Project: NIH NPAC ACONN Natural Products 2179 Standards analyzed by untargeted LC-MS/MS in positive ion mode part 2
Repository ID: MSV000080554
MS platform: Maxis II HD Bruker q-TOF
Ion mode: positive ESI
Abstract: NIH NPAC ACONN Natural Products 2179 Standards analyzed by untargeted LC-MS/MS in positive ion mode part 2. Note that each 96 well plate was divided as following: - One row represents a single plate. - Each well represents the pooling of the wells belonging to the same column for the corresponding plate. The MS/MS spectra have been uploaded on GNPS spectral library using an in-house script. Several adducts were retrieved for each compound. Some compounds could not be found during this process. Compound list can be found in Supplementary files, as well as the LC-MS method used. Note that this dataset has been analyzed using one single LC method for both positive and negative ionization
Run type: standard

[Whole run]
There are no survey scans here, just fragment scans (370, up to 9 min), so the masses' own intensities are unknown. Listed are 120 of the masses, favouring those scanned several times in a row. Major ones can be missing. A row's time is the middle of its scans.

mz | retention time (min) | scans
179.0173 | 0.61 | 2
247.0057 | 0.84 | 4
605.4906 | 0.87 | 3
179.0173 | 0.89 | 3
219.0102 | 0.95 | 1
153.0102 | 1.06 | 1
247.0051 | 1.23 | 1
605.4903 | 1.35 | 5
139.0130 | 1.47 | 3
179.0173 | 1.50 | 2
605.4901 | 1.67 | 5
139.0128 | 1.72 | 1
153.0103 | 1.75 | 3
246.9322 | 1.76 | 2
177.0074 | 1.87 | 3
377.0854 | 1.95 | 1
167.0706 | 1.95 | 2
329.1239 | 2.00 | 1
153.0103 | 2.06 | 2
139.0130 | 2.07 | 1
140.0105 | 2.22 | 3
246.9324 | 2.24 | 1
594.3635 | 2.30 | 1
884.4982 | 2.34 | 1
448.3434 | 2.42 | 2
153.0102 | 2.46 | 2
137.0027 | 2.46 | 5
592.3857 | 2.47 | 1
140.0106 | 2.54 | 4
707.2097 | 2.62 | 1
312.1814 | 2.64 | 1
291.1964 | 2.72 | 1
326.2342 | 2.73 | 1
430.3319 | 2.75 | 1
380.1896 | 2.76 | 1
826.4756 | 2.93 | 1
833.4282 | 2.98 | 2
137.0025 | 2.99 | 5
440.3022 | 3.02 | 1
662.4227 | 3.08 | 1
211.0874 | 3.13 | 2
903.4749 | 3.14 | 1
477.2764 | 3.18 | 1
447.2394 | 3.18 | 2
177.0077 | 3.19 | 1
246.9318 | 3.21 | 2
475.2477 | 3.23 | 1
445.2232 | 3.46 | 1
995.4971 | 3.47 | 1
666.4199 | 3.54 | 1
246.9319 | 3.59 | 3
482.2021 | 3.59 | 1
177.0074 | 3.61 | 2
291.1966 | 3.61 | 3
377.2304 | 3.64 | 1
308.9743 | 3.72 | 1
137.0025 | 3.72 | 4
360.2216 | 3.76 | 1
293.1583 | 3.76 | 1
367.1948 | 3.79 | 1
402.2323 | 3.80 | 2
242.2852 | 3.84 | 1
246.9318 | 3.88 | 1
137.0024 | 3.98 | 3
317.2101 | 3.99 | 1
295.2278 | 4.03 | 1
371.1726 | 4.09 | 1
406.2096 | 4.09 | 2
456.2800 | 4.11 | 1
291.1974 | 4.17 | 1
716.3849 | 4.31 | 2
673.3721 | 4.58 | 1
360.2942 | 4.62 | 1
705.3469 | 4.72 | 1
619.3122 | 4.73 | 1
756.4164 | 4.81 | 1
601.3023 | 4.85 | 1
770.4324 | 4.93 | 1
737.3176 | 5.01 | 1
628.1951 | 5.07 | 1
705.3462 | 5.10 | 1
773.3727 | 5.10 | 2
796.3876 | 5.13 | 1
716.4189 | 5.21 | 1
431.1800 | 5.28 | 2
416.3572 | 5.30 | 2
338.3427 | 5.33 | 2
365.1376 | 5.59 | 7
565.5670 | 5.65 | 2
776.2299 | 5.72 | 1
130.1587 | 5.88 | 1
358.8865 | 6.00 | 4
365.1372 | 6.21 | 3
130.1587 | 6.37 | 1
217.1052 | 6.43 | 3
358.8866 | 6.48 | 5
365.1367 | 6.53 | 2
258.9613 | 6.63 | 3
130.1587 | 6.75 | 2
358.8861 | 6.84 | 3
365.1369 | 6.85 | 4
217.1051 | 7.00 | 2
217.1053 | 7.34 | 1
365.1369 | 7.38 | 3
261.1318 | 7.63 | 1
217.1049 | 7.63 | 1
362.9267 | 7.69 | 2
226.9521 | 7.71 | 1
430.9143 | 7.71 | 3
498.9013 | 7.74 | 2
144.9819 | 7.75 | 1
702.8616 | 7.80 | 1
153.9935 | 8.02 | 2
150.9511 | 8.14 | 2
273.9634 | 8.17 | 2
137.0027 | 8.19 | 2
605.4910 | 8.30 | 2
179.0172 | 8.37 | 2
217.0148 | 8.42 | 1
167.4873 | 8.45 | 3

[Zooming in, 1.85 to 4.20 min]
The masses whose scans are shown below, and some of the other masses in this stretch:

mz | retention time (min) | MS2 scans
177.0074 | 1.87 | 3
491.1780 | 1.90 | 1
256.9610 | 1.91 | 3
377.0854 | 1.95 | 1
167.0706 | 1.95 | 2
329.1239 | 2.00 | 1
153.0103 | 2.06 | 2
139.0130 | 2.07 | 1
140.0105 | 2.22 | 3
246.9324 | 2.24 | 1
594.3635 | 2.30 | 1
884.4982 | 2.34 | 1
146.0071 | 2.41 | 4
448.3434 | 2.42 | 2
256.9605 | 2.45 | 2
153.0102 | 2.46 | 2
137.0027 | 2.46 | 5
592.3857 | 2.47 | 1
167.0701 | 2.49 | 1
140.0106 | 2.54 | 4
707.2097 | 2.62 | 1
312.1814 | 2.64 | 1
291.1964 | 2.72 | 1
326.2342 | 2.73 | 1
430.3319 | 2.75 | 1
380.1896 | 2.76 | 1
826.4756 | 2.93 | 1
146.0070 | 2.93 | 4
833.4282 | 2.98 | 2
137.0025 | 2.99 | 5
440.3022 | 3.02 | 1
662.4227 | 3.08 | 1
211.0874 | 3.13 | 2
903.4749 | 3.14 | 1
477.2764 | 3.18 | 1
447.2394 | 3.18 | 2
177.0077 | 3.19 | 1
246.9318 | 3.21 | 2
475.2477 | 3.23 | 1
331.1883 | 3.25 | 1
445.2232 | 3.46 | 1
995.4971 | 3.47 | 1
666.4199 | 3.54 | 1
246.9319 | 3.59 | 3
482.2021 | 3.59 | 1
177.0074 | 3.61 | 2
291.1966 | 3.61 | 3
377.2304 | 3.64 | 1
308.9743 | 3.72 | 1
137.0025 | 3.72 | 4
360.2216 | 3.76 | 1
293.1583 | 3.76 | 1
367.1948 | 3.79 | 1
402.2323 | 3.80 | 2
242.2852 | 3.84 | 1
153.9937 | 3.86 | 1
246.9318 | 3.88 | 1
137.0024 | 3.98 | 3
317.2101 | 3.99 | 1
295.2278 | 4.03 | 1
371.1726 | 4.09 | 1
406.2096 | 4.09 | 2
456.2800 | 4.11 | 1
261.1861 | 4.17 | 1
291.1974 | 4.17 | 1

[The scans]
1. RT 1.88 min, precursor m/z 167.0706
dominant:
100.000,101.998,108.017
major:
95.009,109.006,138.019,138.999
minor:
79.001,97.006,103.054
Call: Best ion formula, uncertain: C9H11O3+. Some main peaks are unassigned, so the spectrum may be mixed.

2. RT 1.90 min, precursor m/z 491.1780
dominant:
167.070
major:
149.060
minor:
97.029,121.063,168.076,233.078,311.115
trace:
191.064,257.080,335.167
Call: C21H31O13+; most likely C21H30O13 as [M+H]+. No structure assigned. Confidence 0.82.
Peak formulas, by exact mass: 97.029: C5H5O2+; 149.060: C9H9O2+; 167.070: C9H11O3+; 257.080: C15H13O4+; 311.115: C15H19O7+; 335.167: C15H27O8+
Ranked candidates for C21H30O13 [M+H]+: COc1cc(C(C)=O)ccc1OC1OC(CO)C(O)C(OC2OC(CO)C(O)C(O)C2O)C1O 0.04; CC(=O)c1c(C)cc(O)cc1OC1OC(CO)C(OC2OC(CO)C(O)C(O)C2O)C(O)C1O (in silico) 0.04; COc1cc(C(C)=O)ccc1OC1OC(CO)C(OC2OC(CO)C(O)C(O)C2O)C(O)C1O 0.04; COc1cc(C(C)=O)ccc1OC1OC(CO)C(O)C(O)C1OC1OC(CO)C(O)C(O)C1O 0.03; not listed 0.85

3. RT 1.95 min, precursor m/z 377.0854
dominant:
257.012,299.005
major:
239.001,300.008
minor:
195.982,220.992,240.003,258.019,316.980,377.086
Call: Composition C16H18NaO9+; not identified further. This ion alone may not settle the call. Some main peaks are unassigned, so the spectrum may be mixed.

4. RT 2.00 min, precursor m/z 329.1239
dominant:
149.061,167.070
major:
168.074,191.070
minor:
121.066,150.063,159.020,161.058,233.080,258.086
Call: C15H21O8+; most likely C15H20O8 as [M+H]+. No structure assigned. Confidence 0.84.
Peak formulas, by exact mass: 121.066: C8H9O+; 149.061: C9H9O2+; 161.058: C10H9O2+; 167.070: C9H11O3+; 191.070: C11H11O3+; 233.080: C13H13O4+
Ranked candidates for C15H20O8 [M+H]+: CC(=O)c1c(C)cc(OC2OC(CO)C(O)C(O)C2O)cc1O 0.09; Paeonoside, COc1ccc(C(C)=O)c(OC2OC(CO)C(O)C(O)C2O)c1 0.06; not listed 0.85

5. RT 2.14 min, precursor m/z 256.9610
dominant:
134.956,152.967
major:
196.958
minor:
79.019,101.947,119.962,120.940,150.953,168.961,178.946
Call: Likely inorganic or metal-containing ion. Confidence 0.80.

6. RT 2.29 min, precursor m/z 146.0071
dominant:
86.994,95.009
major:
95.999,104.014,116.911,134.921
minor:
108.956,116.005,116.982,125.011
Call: Likely inorganic or metal-containing ion. This scan alone may not settle the call. Confidence 0.77.

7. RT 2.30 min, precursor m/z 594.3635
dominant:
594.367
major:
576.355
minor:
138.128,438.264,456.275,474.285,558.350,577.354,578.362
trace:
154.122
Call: C32H52NO9+; most likely C32H51NO9 as [M+H]+. No structure assigned. Confidence 0.77. Likely class: Steroids and steroid derivatives.
Peak formulas, by exact mass: 138.128: C9H16N+; 154.122: C9H16NO+; 474.285: C27H40NO6+; 558.350: C32H48NO7+ loss of 2 H2O; 576.355: C32H50NO8+ loss of H2O; 594.367: C32H52NO9+ (precursor)
Ranked candidates for C32H51NO9 [M+H]+: CC1CCC2N(C1)CC1C3(O)CC45OC6(O)C(OC(=O)C(C)(C)C)CCC4(C)C6CCC5C3(O)CC(O)C1(O)C2(C)O 0.20; Protoveratridine, CCC(C)C(=O)OC1CCC2(C)C3CC(O)C4C5(O)C(O)C(O)C6C(CN7CC(C)CCC7C6(C)O)C5CC42OC13O 0.17; CCC(C)C(=O)OC12C(O)C(O)C3C(CN4CC(C)CCC4C3(C)O)C1CC13OC4(O)C(O)CCC1(C)C4CC(O)C23 0.04; Verussurinine, CCC(C)C(=O)OC1C2C(CN3CC(C)CCC3C2(C)O)C2CC34OC5(O)C(O)CCC3(C)C5CC(O)C4C2(O)C1O 0.03; not listed 0.56

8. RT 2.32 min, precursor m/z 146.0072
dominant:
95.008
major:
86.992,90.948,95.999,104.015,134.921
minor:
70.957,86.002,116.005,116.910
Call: Likely inorganic or metal-containing ion. This scan alone may not settle the call. Confidence 0.70.

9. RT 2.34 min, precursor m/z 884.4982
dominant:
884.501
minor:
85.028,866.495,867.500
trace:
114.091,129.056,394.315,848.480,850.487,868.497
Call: Best ion formula, uncertain: C45H74NO16+. Confidence 0.63.
Peak formulas, by exact mass: 85.028: C4H5O2+; 114.091: C6H12NO+; 129.056: C6H9O3+; 848.480: C45H70NO14+ loss of 2 H2O; 866.495: C45H72NO15+ loss of H2O; 884.501: C45H74NO16+ (precursor)
Ranked candidates for C45H73NO16 [M+H]+: CC1CNC2(OC3CC4C5CC=C6CC(OC7OC(CO)C(OC8OC(C)C(O)C(O)C8O)C(O)C7OC7OC(C)C(O)C(O)C7O)CCC6(C)C5CCC4(C)C3C2C)C(O)C1 0.07; CC1CNC2(OC3CC4C5CC=C6CC(OC7OC(CO)C(OC8OC(C)C(O)C(O)C8OC8OC(C)C(O)C(O)C8O)C(O)C7O)CCC6(C)C5CCC4(C)C3C2C)C(O)C1 0.04; not listed 0.89

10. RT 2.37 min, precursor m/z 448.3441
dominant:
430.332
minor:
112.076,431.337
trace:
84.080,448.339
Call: Composition C27H46NO4+; not identified further. Confidence 1.00. Likely class: Steroids and steroid derivatives.
Peak formulas, by exact mass: 84.080: C5H10N+; 112.076: C6H10NO+; 430.332: C27H44NO3+ loss of H2O; 448.339: C27H46NO4+ (precursor)

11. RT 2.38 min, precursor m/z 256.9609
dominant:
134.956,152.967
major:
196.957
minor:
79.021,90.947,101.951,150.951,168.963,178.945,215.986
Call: Likely inorganic or metal-containing ion. Confidence 0.80.

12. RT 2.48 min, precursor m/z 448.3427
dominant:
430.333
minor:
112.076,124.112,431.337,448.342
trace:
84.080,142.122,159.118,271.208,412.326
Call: Composition C27H46NO4+; not identified further. Confidence 0.98. Likely class: Steroids and steroid derivatives. This scan alone may not settle the call.
Peak formulas, by exact mass: 84.080: C5H10N+; 112.076: C6H10NO+; 124.112: C8H14N+; 430.333: C27H44NO3+ loss of H2O; 448.342: C27H46NO4+ (precursor)

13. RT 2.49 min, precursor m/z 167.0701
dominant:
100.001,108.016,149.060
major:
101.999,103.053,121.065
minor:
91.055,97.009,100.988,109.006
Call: Composition C9H11O3+; not identified further. Some main peaks are unassigned, so the spectrum may be mixed.

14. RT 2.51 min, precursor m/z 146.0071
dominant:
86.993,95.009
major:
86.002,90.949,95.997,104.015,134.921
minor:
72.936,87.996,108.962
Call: Likely inorganic or metal-containing ion. This scan alone may not settle the call. Confidence 0.75.

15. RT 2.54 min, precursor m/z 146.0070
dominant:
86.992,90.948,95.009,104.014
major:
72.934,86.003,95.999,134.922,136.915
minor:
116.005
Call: Likely inorganic or metal-containing ion. This scan alone may not settle the call. Confidence 0.75.

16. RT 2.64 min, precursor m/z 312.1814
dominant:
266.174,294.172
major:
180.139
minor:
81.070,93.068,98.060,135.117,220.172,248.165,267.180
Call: Composition C16H26NO5+; not identified further. Confidence 0.92.
Peak formulas, by exact mass: 81.070: C6H9+; 93.068: C7H9+; 98.060: C5H8NO+; 135.117: C10H15+; 180.139: C11H18NO+; 220.172: C14H22NO+ loss of C2H4O4; 248.165: C15H22NO2+ loss of CH2O2 + H2O; 266.174: C15H24NO3+ loss of CH2O2; 294.172: C16H24NO4+ loss of H2O

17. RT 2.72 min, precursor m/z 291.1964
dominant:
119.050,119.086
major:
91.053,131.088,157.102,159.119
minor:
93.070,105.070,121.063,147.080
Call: Composition C18H27O3+; not identified further. Confidence 0.98.
Peak formulas, by exact mass: 91.053: C7H7+; 93.070: C7H9+; 105.070: C8H9+; 119.050: C8H7O+; 119.086: C9H11+; 147.080: C10H11O+; 157.102: C12H13+; 159.119: C12H15+
Ranked candidates for C18H28O4 [M+H-H2O]+: COC(=O)C=CC(C)=CCC(O)C(C)=CCCC(C)C(C)=O (in silico) 0.13; not listed 0.87

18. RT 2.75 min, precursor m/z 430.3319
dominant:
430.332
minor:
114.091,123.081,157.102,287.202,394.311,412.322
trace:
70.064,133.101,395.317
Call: Best ion formula, uncertain: C27H44NO3+. Confidence 0.89.
Peak formulas, by exact mass: 70.064: C4H8N+; 114.091: C6H12NO+; 123.081: C8H11O+; 133.101: C10H13+; 157.102: C12H13+; 287.202: C19H27O2+; 394.311: C27H40NO+ loss of 2 H2O; 412.322: C27H42NO2+ loss of H2O; 430.332: C27H44NO3+ (precursor)

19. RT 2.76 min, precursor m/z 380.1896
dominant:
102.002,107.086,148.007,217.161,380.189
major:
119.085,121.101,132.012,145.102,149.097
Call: Best ion formula, uncertain: C20H30NO4S+. Confidence 0.58.
Peak formulas, by exact mass: 102.002: C3H4NOS+; 107.086: C8H11+; 119.085: C9H11+; 121.101: C9H13+; 132.012: C4H6NO2S+; 145.102: C11H13+; 148.007: C4H6NO3S+; 149.097: C10H13O+; 380.189: C20H30NO4S+ (precursor)

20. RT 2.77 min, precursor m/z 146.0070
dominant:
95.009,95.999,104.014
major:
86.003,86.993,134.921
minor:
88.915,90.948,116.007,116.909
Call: Likely inorganic or metal-containing ion. This scan alone may not settle the call. Confidence 0.77.

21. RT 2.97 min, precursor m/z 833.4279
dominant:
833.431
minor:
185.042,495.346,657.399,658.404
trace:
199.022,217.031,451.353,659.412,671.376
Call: Ilexoside xlviii, CC1(C)CCC2(C(=O)OC3OC(CO)C(O)C(O)C3O)CCC3(C)C(=CCC4C5(C)CCC(OC6OC(C(=O)O)C(O)C(O)C6O)C(C)(CO)C5CCC43C)C2C1 or a close isomer (C42H66O15, [M+Na]+). Confidence 0.97. Likely class: Prenol lipids.
Peak formulas, by exact mass: 185.042: C6H10NaO5+; 657.399: C36H58NaO9+; 671.376: C36H56NaO10+; 833.431: C42H66NaO15+ (precursor)
Ranked candidates for C42H66O15 [M+Na]+: Ilexoside xlviii, CC1(C)CCC2(C(=O)OC3OC(CO)C(O)C(O)C3O)CCC3(C)C(=CCC4C5(C)CCC(OC6OC(C(=O)O)C(O)C(O)C6O)C(C)(CO)C5CCC43C)C2C1 0.11; Cynarasaponin C, CC1CCC2(C(=O)OC3OC(CO)C(O)C(O)C3O)CCC3(C)C(=CCC4C5(C)CCC(OC6OC(C(=O)O)C(O)C(O)C6O)C(C)(CO)C5CCC43C)C2C1C 0.04; not listed 0.85

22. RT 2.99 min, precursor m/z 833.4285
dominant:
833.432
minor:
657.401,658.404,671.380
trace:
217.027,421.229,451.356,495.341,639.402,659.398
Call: [M+Na]+ of C42H66O15; probably Ilexoside xlviii, CC1(C)CCC2(C(=O)OC3OC(CO)C(O)C(O)C3O)CCC3(C)C(=CCC4C5(C)CCC(OC6OC(C(=O)O)C(O)C(O)C6O)C(C)(CO)C5CCC43C)C2C1 or a near isomer. Confidence 0.82. Likely class: Prenol lipids.
Peak formulas, by exact mass: 495.341: C30H48NaO4+; 833.432: C42H66NaO15+ (precursor)
Ranked candidates for C42H66O15 [M+Na]+: Ilexoside xlviii, CC1(C)CCC2(C(=O)OC3OC(CO)C(O)C(O)C3O)CCC3(C)C(=CCC4C5(C)CCC(OC6OC(C(=O)O)C(O)C(O)C6O)C(C)(CO)C5CCC43C)C2C1 0.19; Cynarasaponin C, CC1CCC2(C(=O)OC3OC(CO)C(O)C(O)C3O)CCC3(C)C(=CCC4C5(C)CCC(OC6OC(C(=O)O)C(O)C(O)C6O)C(C)(CO)C5CCC43C)C2C1C 0.12; CC1(C)CCC2(C(=O)OC3OC(CO)C(O)C(O)C3O)CCC3(C)C(=CCC4C5(C)CC(O)C(OC6OC(C(=O)O)C(O)C(O)C6O)C(C)(C)C5CCC43C)C2C1 0.08; Acanthopanaxoside E, CC1(C)CCC2(C(=O)OC3OC(CO)C(O)C(O)C3O)C(O)CC3(C)C(=CCC4C5(C)CCC(OC6OC(C(=O)O)C(O)C(O)C6O)C(C)(C)C5CCC43C)C2C1 0.04; CC1(C)CC2C3=CCC4C5(C)CCC(OC6OC(C(=O)O)C(O)C(O)C6O)C(C)(C)C5CCC4(C)C3(C)CCC2(C(=O)OC2OC(CO)C(O)C(O)C2O)CC1O 0.03; not listed 0.54

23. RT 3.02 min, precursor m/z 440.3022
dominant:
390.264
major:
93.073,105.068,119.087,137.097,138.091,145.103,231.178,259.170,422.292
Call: Best ion formula, uncertain: C24H42NO6+. Confidence 0.60.
Peak formulas, by exact mass: 119.087: C9H11+; 137.097: C9H13O+; 138.091: C8H12NO+; 145.103: C11H13+; 390.264: C23H36NO4+; 422.292: C24H40NO5+ loss of H2O

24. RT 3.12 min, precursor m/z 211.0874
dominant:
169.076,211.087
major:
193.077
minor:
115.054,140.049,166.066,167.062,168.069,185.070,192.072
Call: Best structure, with high confidence: 1-acetyl beta carboline, CC(=O)c1nccc2c1[nH]c1ccccc12 (C13H10N2O, [M+H]+). Confidence 0.93. Likely class: Harmala alkaloids.
Peak formulas, by exact mass: 115.054: C9H7+ loss of C4H4N2O; 140.049: C10H6N+ loss of C3H5NO; 166.066: C12H8N+ loss of CH3NO; 167.062: C11H7N2+ loss of C2H4O; 169.076: C11H9N2+ loss of C2H2O; 185.070: C11H9N2O+ loss of C2H2; 193.077: C13H9N2+ loss of H2O; 211.087: C13H11N2O+ (precursor)
Ranked candidates for C13H10N2O [M+H]+: 1-acetyl beta carboline, CC(=O)c1nccc2c1[nH]c1ccccc12 0.93; not listed 0.07

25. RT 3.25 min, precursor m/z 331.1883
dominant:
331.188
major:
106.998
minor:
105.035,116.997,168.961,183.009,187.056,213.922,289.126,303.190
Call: Best ion formula, uncertain: C18H28NaO4+. Some main peaks are unassigned, so the spectrum may be mixed.

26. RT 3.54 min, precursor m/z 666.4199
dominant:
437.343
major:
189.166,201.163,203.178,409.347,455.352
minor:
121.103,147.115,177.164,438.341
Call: Composition C36H60NO10+; not identified further. Confidence 0.96.
Peak formulas, by exact mass: 121.103: C9H13+; 147.115: C11H15+; 177.164: C13H21+; 189.166: C14H21+; 201.163: C15H21+; 203.178: C15H23+; 409.347: C29H45O+; 437.343: C30H45O2+; 455.352: C30H47O3+

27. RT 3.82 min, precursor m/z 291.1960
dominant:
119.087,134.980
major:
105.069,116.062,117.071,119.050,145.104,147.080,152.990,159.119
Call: Best ion formula, uncertain: C18H27O3+. Confidence 0.84.
Peak formulas, by exact mass: 105.069: C8H9+; 117.071: C9H9+; 119.050: C8H7O+; 119.087: C9H11+; 147.080: C10H11O+; 159.119: C12H15+

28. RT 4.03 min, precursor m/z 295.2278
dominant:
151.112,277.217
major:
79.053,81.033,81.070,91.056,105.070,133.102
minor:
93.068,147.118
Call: Composition C18H31O3+; not identified further. Confidence 1.00.
Peak formulas, by exact mass: 79.053: C6H7+; 81.033: C5H5O+; 81.070: C6H9+; 105.070: C8H9+; 133.102: C10H13+; 147.118: C11H15+; 151.112: C10H15O+; 277.217: C18H29O2+ loss of H2O

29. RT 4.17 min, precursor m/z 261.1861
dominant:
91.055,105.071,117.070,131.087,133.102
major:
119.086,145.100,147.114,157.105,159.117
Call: Best ion formula, uncertain: C17H25O2+. Confidence 0.84.
Peak formulas, by exact mass: 91.055: C7H7+; 105.071: C8H9+; 117.070: C9H9+; 119.086: C9H11+; 131.087: C10H11+; 133.102: C10H13+; 145.100: C11H13+; 159.117: C12H15+

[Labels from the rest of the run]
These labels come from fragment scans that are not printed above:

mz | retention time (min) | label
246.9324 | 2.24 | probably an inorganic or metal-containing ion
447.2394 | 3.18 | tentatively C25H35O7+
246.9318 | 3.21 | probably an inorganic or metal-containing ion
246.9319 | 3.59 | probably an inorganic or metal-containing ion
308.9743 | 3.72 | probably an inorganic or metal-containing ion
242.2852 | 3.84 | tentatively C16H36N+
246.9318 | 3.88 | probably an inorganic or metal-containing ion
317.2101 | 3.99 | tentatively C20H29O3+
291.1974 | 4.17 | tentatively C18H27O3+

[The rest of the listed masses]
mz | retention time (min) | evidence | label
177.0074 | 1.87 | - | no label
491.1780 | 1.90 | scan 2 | probably C21H30O13 [M+H]+
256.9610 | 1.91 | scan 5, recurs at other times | probably an inorganic or metal-containing ion (perhaps background, or a peak's tail)
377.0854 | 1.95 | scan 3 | probably C16H18NaO9+ (the spectrum may be mixed)
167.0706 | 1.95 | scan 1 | tentatively C9H11O3+ (the spectrum may be mixed)
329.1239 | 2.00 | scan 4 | probably C15H20O8 [M+H]+
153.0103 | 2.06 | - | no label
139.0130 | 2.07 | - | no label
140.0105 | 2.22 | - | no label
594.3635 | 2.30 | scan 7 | probably C32H51NO9 [M+H]+
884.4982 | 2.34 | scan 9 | tentatively C45H74NO16+
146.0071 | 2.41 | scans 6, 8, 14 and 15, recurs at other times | probably an inorganic or metal-containing ion (perhaps background, or a peak's tail)
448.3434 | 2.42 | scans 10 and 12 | C27H46NO4+
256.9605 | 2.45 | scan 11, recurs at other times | probably an inorganic or metal-containing ion (perhaps background, or a peak's tail)
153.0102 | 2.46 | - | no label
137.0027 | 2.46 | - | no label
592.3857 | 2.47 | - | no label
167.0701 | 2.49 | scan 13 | probably C9H11O3+ (the spectrum may be mixed)
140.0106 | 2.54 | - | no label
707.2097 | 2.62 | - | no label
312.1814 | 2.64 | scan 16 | C16H26NO5+
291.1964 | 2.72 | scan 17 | C18H27O3+
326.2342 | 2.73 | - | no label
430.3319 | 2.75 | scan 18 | tentatively C27H44NO3+
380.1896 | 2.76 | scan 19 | tentatively C20H30NO4S+
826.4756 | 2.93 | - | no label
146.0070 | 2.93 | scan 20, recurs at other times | probably an inorganic or metal-containing ion (perhaps background, or a peak's tail)
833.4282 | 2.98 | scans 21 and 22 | Ilexoside xlviii or an isomer, C42H66O15 [M+Na]+
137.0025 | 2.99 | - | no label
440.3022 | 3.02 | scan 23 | tentatively C24H42NO6+
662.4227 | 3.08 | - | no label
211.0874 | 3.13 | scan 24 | 1-acetyl beta carboline, C13H10N2O [M+H]+
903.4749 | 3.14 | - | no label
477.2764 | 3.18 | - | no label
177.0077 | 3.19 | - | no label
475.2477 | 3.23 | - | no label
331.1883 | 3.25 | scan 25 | tentatively C18H28NaO4+ (the spectrum may be mixed)
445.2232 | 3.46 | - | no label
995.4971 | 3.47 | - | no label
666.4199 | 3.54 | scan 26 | C36H60NO10+
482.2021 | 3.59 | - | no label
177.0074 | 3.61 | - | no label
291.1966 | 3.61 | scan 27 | tentatively C18H27O3+
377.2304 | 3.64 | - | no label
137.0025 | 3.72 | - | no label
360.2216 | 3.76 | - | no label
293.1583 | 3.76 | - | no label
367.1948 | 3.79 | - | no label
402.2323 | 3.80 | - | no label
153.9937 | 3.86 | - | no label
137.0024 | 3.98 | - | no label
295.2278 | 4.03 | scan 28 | C18H31O3+
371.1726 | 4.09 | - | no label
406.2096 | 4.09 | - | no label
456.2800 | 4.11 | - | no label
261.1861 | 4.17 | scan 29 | tentatively C17H25O2+